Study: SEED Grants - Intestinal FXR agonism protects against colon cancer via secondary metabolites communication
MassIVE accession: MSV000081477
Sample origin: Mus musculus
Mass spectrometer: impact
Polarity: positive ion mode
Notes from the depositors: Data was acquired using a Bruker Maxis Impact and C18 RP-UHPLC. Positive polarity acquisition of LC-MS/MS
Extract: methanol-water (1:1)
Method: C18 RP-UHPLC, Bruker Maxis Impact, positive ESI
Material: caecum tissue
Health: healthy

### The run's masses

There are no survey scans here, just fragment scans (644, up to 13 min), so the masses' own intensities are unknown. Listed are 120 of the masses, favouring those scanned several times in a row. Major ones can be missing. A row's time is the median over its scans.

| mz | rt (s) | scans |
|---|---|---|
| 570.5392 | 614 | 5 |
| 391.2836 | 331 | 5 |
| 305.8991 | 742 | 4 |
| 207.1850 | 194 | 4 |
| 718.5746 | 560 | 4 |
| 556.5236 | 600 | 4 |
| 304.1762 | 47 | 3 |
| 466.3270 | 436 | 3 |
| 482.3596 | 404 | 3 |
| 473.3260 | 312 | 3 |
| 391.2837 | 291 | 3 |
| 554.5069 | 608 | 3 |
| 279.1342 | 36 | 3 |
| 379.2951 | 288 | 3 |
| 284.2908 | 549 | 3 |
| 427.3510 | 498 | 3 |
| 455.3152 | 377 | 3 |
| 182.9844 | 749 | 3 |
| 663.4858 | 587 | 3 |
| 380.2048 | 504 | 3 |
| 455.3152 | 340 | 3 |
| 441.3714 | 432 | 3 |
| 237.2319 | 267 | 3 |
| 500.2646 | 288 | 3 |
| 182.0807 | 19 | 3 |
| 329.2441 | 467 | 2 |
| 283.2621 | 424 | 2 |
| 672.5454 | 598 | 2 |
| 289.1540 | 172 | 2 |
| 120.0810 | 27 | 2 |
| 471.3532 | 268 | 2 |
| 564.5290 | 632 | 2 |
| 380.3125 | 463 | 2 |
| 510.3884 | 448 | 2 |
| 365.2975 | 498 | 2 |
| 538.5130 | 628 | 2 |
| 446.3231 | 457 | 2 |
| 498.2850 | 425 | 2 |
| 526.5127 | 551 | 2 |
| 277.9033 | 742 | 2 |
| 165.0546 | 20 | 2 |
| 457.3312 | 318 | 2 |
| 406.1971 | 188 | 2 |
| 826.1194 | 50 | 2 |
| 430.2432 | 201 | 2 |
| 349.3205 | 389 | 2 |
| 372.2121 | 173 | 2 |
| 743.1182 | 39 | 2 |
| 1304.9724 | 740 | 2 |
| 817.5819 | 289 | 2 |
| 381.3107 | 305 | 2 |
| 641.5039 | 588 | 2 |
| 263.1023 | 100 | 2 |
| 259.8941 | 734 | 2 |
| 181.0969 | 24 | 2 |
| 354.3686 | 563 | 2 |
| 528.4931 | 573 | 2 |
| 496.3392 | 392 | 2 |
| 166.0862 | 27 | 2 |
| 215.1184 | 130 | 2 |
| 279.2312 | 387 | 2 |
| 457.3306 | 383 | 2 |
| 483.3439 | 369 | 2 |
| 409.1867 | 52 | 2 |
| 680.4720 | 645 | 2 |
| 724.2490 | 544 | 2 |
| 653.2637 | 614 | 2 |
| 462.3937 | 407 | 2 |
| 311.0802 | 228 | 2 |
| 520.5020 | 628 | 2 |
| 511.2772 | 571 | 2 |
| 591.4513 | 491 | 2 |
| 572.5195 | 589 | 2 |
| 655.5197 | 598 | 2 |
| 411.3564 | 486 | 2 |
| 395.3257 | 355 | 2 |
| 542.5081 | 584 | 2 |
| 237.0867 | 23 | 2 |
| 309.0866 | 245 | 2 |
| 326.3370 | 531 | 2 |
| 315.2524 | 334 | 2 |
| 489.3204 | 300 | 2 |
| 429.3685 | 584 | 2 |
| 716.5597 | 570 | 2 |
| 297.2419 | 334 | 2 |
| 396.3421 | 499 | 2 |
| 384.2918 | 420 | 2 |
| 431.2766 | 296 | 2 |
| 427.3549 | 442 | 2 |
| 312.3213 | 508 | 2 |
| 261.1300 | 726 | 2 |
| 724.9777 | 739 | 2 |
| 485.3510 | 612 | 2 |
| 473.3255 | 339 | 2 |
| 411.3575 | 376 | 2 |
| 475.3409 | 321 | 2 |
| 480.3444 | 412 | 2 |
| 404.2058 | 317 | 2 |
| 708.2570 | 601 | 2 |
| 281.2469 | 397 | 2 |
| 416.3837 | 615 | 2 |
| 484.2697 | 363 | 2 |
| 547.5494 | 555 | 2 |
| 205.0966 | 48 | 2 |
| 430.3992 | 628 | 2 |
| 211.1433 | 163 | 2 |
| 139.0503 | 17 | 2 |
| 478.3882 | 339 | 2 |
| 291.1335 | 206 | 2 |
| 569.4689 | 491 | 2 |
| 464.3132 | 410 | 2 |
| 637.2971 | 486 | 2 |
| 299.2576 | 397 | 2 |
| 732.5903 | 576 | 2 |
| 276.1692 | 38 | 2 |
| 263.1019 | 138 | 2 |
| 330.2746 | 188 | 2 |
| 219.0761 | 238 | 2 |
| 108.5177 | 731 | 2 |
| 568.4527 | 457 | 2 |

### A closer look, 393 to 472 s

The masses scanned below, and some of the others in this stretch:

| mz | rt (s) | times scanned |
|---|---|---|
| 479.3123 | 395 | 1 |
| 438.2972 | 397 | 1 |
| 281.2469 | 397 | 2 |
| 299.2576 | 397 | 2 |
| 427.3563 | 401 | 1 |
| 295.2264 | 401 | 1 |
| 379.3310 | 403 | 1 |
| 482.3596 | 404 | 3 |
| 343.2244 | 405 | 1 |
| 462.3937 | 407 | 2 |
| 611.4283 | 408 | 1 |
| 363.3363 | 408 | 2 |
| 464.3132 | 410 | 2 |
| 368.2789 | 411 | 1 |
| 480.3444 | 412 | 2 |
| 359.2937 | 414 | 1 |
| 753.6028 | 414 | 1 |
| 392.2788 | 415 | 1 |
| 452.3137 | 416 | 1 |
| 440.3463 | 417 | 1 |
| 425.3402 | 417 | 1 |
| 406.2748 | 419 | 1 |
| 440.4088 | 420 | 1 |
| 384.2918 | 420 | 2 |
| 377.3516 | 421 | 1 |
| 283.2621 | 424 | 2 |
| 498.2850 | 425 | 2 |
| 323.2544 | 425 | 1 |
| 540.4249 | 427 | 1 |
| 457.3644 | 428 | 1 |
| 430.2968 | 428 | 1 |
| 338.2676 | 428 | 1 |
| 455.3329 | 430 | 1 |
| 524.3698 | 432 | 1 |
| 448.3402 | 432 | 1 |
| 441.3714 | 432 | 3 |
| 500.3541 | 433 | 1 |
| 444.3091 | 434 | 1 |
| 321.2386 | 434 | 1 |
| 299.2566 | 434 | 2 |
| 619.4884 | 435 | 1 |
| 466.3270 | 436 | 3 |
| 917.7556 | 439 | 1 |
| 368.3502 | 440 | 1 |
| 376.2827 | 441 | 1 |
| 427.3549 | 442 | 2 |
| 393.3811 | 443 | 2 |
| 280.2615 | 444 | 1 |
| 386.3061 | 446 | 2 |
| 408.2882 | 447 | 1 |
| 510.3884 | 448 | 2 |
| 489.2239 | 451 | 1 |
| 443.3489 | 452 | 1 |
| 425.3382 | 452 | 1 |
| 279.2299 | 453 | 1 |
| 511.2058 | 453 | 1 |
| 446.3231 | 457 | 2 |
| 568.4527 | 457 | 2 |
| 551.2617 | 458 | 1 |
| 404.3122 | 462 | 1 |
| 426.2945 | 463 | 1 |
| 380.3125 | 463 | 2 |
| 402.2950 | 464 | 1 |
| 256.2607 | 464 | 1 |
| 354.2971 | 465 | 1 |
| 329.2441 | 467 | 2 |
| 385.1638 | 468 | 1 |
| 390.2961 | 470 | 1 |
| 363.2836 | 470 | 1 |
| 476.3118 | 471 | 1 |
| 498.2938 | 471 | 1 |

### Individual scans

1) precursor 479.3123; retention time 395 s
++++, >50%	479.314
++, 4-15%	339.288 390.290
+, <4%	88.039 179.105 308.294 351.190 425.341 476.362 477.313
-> Low-mass fragments fit 88.039 C3H6NO2+.

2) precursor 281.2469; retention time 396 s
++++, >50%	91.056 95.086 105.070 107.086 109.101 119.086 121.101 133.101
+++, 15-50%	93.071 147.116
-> Composition C18H33O2+; not identified further. Confidence 0.98. Likely class: Fatty Acyls. This scan alone may not settle the call.
Peak assignments:
  147.116: C11H15+
  133.101: C10H13+
  121.101: C9H13+
  119.086: C9H11+
  109.101: C8H13+
  107.086: C8H11+
  105.070: C8H9+

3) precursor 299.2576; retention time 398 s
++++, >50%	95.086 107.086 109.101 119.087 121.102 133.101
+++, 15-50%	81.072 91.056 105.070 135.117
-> Tentatively the lipid FA 18:1;O (C18H34O3, [M+H]+). Confidence 0.51.
Peak assignments:
  135.117: C10H15+
  133.101: C10H13+
  109.101: C8H13+
  107.086: C8H11+
  105.070: C8H9+
  95.086: C7H11+

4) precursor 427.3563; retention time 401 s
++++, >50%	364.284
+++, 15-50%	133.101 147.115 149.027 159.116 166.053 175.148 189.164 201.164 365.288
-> Ion formula probably C29H47O2+. This scan alone may not settle the call.

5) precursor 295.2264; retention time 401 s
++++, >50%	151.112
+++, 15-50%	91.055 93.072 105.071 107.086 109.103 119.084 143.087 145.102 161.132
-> Composition C18H31O3+; not identified further.

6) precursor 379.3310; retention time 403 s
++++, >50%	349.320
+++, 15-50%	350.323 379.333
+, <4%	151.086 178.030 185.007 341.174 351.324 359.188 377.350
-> Ranked ion formulas (unconfirmed): C23H43N2O2+, score 0.56. Top candidate: [M+H]+ of C23H42N2O2. Precursor loses CH2O to 349.320.

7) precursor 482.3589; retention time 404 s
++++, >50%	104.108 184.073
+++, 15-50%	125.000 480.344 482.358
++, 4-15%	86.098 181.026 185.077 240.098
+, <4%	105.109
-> Probably LPC O-16:0, C24H52NO6P, as [M+H]+. Confidence 0.75.
Peak assignments:
  482.358: C24H53NO6P+ precursor
  240.098: C8H19NO5P+
  184.073: C5H15NO4P+
  181.026: C5H10O5P+
  125.000: C2H6O4P+

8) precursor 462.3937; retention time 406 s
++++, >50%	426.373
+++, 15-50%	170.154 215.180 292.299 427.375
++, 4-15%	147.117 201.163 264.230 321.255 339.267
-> Likely formula C29H51NO3 ([M+H]+, ion C29H52NO3+). Confidence 0.99.
Peak assignments:
  426.373: C29H48NO+
  292.299: C20H38N+
  264.230: C17H30NO+
  215.180: C16H23+
  201.163: C15H21+
  170.154: C10H20NO+
  147.117: C11H15+

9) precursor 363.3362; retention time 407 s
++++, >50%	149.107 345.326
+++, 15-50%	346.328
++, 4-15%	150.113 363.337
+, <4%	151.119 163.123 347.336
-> Likely formula C23H42N2O ([M+H]+, ion C23H43N2O+). Confidence 0.94.
Peak assignments:
  363.337: C23H43N2O+ precursor
  345.326: C23H41N2+
  149.107: C9H13N2+

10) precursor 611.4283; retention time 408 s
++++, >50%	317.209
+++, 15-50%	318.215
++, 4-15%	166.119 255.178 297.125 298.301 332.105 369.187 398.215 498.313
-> Ion formula probably C38H59O6+. Confidence 0.54.
Peak assignments:
  317.209: C20H29O3+
  297.125: C22H17O+

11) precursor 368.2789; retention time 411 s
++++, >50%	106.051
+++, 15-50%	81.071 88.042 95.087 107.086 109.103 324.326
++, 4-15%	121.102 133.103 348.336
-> Composition C21H38NO4+; not identified further.

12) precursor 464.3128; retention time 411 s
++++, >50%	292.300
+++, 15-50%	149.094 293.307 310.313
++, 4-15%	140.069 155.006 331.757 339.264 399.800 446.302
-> Tentatively the lipid LPE O-18:2 (C23H46NO6P, [M+H]+). Confidence 0.62.
Peak assignments:
  446.302: C23H45NO5P+
  339.264: C17H40O4P+
  292.300: C20H38N+

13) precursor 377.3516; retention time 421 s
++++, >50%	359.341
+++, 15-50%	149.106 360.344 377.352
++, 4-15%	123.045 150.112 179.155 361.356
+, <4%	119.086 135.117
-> Ranked ion formulas (unconfirmed): C24H45N2O+, score 0.96. Top candidate: [M+H]+ of C24H44N2O. Assuming C24H45N2O+: peaks explained: 359.341 C24H43N2+, 149.106 C9H13N2+. Precursor loses H2O to 359.341.

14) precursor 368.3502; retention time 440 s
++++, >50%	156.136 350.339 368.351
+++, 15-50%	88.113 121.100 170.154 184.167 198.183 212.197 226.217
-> Composition C23H46NO2+; not identified further. This scan alone may not settle the call.

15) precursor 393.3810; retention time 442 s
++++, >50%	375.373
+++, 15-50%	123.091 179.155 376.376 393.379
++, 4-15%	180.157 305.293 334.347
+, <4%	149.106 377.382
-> Ranked ion formulas (unconfirmed): C25H49N2O+, score 0.80. Top candidate: [M+H]+ of C25H48N2O. Assuming C25H49N2O+: peaks explained: 375.373 C25H47N2+, 334.347 C23H44N+, 179.155 C11H19N2+, 123.091 C7H11N2+.

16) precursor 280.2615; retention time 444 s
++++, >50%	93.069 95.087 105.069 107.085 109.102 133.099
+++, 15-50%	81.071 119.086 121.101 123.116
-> Composition C18H34NO+; not identified further. Confidence 0.99.
Peak assignments:
  123.116: C9H15+
  121.101: C9H13+
  119.086: C9H11+
  109.102: C8H13+
  107.085: C8H11+
  105.069: C8H9+
  93.069: C7H9+

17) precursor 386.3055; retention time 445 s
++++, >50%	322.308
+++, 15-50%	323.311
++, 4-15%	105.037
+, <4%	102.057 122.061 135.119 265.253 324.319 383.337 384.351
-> Likely formula C22H43NO2S ([M+H]+, ion C22H44NO2S+). Confidence 0.82.
Chance of each structure for C22H43NO2S [M+H]+:
  CCCCCCCCC=CCCCCCCCC(=O)NCCCS(C)=O (in silico) (0.19)
  other (0.81)
Peak assignments:
  322.308: C21H40NO+
  105.037: C4H9OS+

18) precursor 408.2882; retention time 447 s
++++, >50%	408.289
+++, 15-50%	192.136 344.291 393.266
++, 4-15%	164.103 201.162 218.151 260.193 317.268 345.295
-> Comes out with scan 17, and together they fit one molecule, C22H43NO2S, as [M+H]+ there and [M+Na]+ here. The ion is then C22H43NNaO2S+.
Peak assignments:
  408.289: C22H43NNaO2S+ precursor
  344.291: C21H39NNaO+
  218.151: C12H21NNaO+
  192.136: C10H19NNaO+

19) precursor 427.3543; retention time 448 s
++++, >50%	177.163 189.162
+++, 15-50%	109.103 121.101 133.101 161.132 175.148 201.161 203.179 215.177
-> Composition C29H47O2+; not identified further.

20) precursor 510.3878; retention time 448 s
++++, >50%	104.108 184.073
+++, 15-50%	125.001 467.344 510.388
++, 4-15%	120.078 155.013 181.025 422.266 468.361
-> Tentatively the lipid LPC O-18:0 (C26H56NO6P, [M+H]+). Confidence 0.56.
Peak assignments:
  510.388: C26H57NO6P+ precursor
  184.073: C5H15NO4P+
  181.025: C5H10O5P+
  125.001: C2H6O4P+
  104.108: C5H14NO+

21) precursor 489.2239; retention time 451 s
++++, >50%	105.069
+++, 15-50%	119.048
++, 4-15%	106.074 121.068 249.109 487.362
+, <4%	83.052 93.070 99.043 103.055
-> Ion formula probably C30H33O6+. This ion alone may not settle the call. Confidence 0.60.
Peak assignments:
  119.048: C8H7O+
  105.069: C8H9+

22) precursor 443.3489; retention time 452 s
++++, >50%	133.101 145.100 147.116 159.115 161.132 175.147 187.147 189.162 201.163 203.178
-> Likely formula C29H46O3 ([M+H]+, ion C29H47O3+). This scan alone may not settle the call. Confidence 0.70.
Peak assignments:
  203.178: C15H23+
  201.163: C15H21+
  187.147: C14H19+
  175.147: C13H19+
  161.132: C12H17+
  147.116: C11H15+
  145.100: C11H13+
  133.101: C10H13+

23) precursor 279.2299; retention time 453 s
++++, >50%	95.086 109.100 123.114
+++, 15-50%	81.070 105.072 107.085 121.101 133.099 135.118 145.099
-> Composition C18H31O2+; not identified further. This scan alone may not settle the call. Confidence 0.96.
Peak assignments:
  121.101: C9H13+
  109.100: C8H13+
  107.085: C8H11+
  95.086: C7H11+
  81.070: C6H9+

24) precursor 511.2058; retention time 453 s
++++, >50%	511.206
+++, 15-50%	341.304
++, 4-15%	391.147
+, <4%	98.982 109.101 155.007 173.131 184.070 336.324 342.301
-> Ion formula probably C30H32NaO6+. This ion alone may not settle the call.

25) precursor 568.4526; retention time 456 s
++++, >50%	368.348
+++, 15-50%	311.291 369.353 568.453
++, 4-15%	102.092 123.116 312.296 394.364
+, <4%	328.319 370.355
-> Ion formula probably C33H62NO6+. This scan alone may not settle the call.

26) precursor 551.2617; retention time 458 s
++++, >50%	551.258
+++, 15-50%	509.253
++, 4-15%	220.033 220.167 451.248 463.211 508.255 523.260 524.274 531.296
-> Precursor loses C2H2O to 509.253, HNCO to 508.255.

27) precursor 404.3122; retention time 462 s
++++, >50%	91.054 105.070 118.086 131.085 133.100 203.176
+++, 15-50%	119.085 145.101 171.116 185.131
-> Likely formula C25H41NO3 ([M+H]+, ion C25H42NO3+). Confidence 0.97. Likely class: Carboxylic acids and derivatives.
Peak assignments:
  171.116: C13H15+
  145.101: C11H13+
  131.085: C10H11+
  119.085: C9H11+
  118.086: C5H12NO2+
  105.070: C8H9+
  91.054: C7H7+

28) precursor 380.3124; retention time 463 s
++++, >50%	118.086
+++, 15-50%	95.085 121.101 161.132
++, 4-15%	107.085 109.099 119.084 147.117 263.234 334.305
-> Tentatively the lipid FA 18:2 amide of norvaline (C23H41NO3, [M+H]+). Confidence 0.55.
Peak assignments:
  161.132: C12H17+
  147.117: C11H15+
  121.101: C9H13+
  118.086: C5H12NO2+
  107.085: C8H11+
  95.085: C7H11+

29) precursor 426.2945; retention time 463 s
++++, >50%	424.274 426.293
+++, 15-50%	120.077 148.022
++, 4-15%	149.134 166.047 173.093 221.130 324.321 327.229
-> Appears at about the same time as scan 27, and together they fit one molecule, C25H41NO3, as [M+H]+ there and [M+Na]+ here. From this scan alone: Not annotated.

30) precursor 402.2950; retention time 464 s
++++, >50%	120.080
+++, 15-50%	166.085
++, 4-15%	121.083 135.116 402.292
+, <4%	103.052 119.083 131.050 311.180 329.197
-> Appears at about the same time as scan 28, and the two masses fit one molecule, C23H41NO3, as [M+H]+ there and [M+Na]+ here. The ion is then C23H41NNaO3+.
Peak assignments:
  166.085: C9H12NO2+
  135.116: C10H15+
  120.080: C8H10N+

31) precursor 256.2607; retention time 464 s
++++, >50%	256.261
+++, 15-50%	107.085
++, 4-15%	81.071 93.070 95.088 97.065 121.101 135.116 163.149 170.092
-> Unknown.

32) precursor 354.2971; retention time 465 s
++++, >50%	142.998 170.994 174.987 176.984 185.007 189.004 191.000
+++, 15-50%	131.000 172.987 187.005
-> Ion formula probably C21H40NO3+. This scan alone may not settle the call. Much of the strong signal is not assigned to this ion.

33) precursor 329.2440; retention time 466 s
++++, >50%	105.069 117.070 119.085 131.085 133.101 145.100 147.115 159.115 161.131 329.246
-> Composition C22H33O2+; not identified further.

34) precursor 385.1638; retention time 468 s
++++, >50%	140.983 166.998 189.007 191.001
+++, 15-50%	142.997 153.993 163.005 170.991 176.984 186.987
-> Likely metal adduct ion. Confidence 0.65.

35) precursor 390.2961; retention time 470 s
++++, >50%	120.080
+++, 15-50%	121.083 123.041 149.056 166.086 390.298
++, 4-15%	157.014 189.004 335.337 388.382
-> Ion formula probably C22H41NNaO3+. This ion alone may not settle the call. Confidence 0.76.
Peak assignments:
  390.298: C22H41NNaO3+ precursor
  166.086: C9H12NO2+
  123.041: C5H8NaO2+
  120.080: C8H10N+

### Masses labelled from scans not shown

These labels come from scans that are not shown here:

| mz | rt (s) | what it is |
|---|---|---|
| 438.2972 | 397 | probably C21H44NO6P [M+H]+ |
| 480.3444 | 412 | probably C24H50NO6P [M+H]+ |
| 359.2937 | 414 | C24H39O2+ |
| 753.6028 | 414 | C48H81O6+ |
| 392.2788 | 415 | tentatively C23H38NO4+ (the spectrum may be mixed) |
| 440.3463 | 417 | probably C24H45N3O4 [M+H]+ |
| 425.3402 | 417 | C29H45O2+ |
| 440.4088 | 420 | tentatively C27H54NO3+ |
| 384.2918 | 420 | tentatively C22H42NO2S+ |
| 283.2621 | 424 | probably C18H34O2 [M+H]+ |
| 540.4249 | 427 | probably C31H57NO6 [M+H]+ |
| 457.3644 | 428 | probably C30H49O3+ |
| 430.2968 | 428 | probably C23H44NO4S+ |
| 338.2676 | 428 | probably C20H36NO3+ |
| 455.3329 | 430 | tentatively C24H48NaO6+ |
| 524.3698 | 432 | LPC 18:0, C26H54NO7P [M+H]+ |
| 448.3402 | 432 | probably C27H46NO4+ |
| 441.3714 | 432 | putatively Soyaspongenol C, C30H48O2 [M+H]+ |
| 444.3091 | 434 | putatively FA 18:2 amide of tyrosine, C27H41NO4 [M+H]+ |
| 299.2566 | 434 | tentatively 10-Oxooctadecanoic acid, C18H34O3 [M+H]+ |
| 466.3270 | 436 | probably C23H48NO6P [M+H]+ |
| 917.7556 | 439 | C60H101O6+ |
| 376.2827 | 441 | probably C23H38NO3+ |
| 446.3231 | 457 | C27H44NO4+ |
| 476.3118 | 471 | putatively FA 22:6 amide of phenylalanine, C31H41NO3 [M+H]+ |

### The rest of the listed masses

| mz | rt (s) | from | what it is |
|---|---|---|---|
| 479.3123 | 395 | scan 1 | not assigned |
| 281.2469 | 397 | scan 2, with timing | probably [M+H-H2O]+ of the molecule that gives 299.2576 (tentatively FA 18:1;O) |
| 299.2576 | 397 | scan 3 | tentatively FA 18:1;O, C18H34O3 [M+H]+ |
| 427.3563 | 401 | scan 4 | tentatively C29H47O2+ |
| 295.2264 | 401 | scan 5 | probably C18H31O3+ |
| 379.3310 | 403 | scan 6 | not assigned |
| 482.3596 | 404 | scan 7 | likely LPC O-16:0, C24H52NO6P [M+H]+ |
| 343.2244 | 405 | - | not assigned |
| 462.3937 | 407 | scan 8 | probably C29H51NO3 [M+H]+ |
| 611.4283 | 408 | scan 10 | tentatively C38H59O6+ |
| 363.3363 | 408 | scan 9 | probably C23H42N2O [M+H]+ |
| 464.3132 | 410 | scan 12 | tentatively LPE O-18:2, C23H46NO6P [M+H]+ |
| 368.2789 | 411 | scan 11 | probably C21H38NO4+ |
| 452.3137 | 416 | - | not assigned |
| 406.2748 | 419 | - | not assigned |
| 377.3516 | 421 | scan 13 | not assigned |
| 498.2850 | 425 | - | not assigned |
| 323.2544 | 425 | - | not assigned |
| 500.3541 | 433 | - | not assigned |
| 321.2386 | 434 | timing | probably [M+Na]+ of the molecule that gives 299.2566 (tentatively 10-Oxooctadecanoic acid) |
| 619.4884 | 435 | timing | probably [2M+Na]+ of the molecule that gives 299.2566 (tentatively 10-Oxooctadecanoic acid) |
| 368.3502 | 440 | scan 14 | probably C23H46NO2+ |
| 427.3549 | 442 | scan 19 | probably C29H47O2+ |
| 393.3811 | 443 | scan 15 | not assigned |
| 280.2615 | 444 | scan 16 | C18H34NO+ |
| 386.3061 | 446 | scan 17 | probably C22H43NO2S [M+H]+ |
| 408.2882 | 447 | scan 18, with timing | probably [M+Na]+ of the molecule that gives 386.3061 (C22H43NO2S) |
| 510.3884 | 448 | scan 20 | tentatively LPC O-18:0, C26H56NO6P [M+H]+ |
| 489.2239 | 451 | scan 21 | tentatively C30H33O6+ |
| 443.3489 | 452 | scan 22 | probably C29H46O3 [M+H]+ |
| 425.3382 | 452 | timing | probably [M+H-H2O]+ of the molecule that gives 443.3489 (C29H46O3) |
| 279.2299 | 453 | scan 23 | probably C18H31O2+ |
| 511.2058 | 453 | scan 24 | tentatively C30H32NaO6+ |
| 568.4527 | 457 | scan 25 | tentatively C33H62NO6+ |
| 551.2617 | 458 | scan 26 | not assigned |
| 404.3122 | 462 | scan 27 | probably C25H41NO3 [M+H]+ |
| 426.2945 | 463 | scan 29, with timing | probably [M+Na]+ of the molecule that gives 404.3122 (C25H41NO3) |
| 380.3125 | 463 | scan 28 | tentatively FA 18:2 amide of norvaline, C23H41NO3 [M+H]+ |
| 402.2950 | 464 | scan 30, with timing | probably [M+Na]+ of the molecule that gives 380.3125 (tentatively FA 18:2 amide of norvaline) |
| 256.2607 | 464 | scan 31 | not assigned |
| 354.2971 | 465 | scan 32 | tentatively C21H40NO3+ (the spectrum may be mixed) |
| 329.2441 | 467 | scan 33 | probably C22H33O2+ |
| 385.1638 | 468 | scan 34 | probably a metal adduct ion |
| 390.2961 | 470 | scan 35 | tentatively C22H41NNaO3+ |
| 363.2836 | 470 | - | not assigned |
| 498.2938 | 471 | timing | probably [M+Na]+ of the molecule that gives 476.3118 (putatively FA 22:6 amide of phenylalanine) |

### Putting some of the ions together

- At 397 s, 2 masses probably come from one molecule, tentatively FA 18:1;O (C18H34O3): 299.2576 [M+H]+ and 281.2469 [M+H-H2O]+.
- At 434 s, 3 masses probably come from one molecule, tentatively 10-Oxooctadecanoic acid (C18H34O3): 299.2566 [M+H]+, 321.2386 [M+Na]+ and 619.4884 [2M+Na]+.
- At 446 s, 2 masses probably come from one molecule, C22H43NO2S: 386.3061 [M+H]+ and 408.2882 [M+Na]+.
- At 452 s, 2 masses probably come from one molecule, C29H46O3: 443.3489 [M+H]+ and 425.3382 [M+H-H2O]+.
- At 462 s, 2 masses probably come from one molecule, C25H41NO3: 404.3122 [M+H]+ and 426.2945 [M+Na]+.
- At 463 s, 2 masses probably come from one molecule, tentatively FA 18:2 amide of norvaline (C23H41NO3): 380.3125 [M+H]+ and 402.2950 [M+Na]+.
- At 471 s, 2 masses probably come from one molecule, putatively FA 22:6 amide of phenylalanine (C31H41NO3): 476.3118 [M+H]+ and 498.2938 [M+Na]+.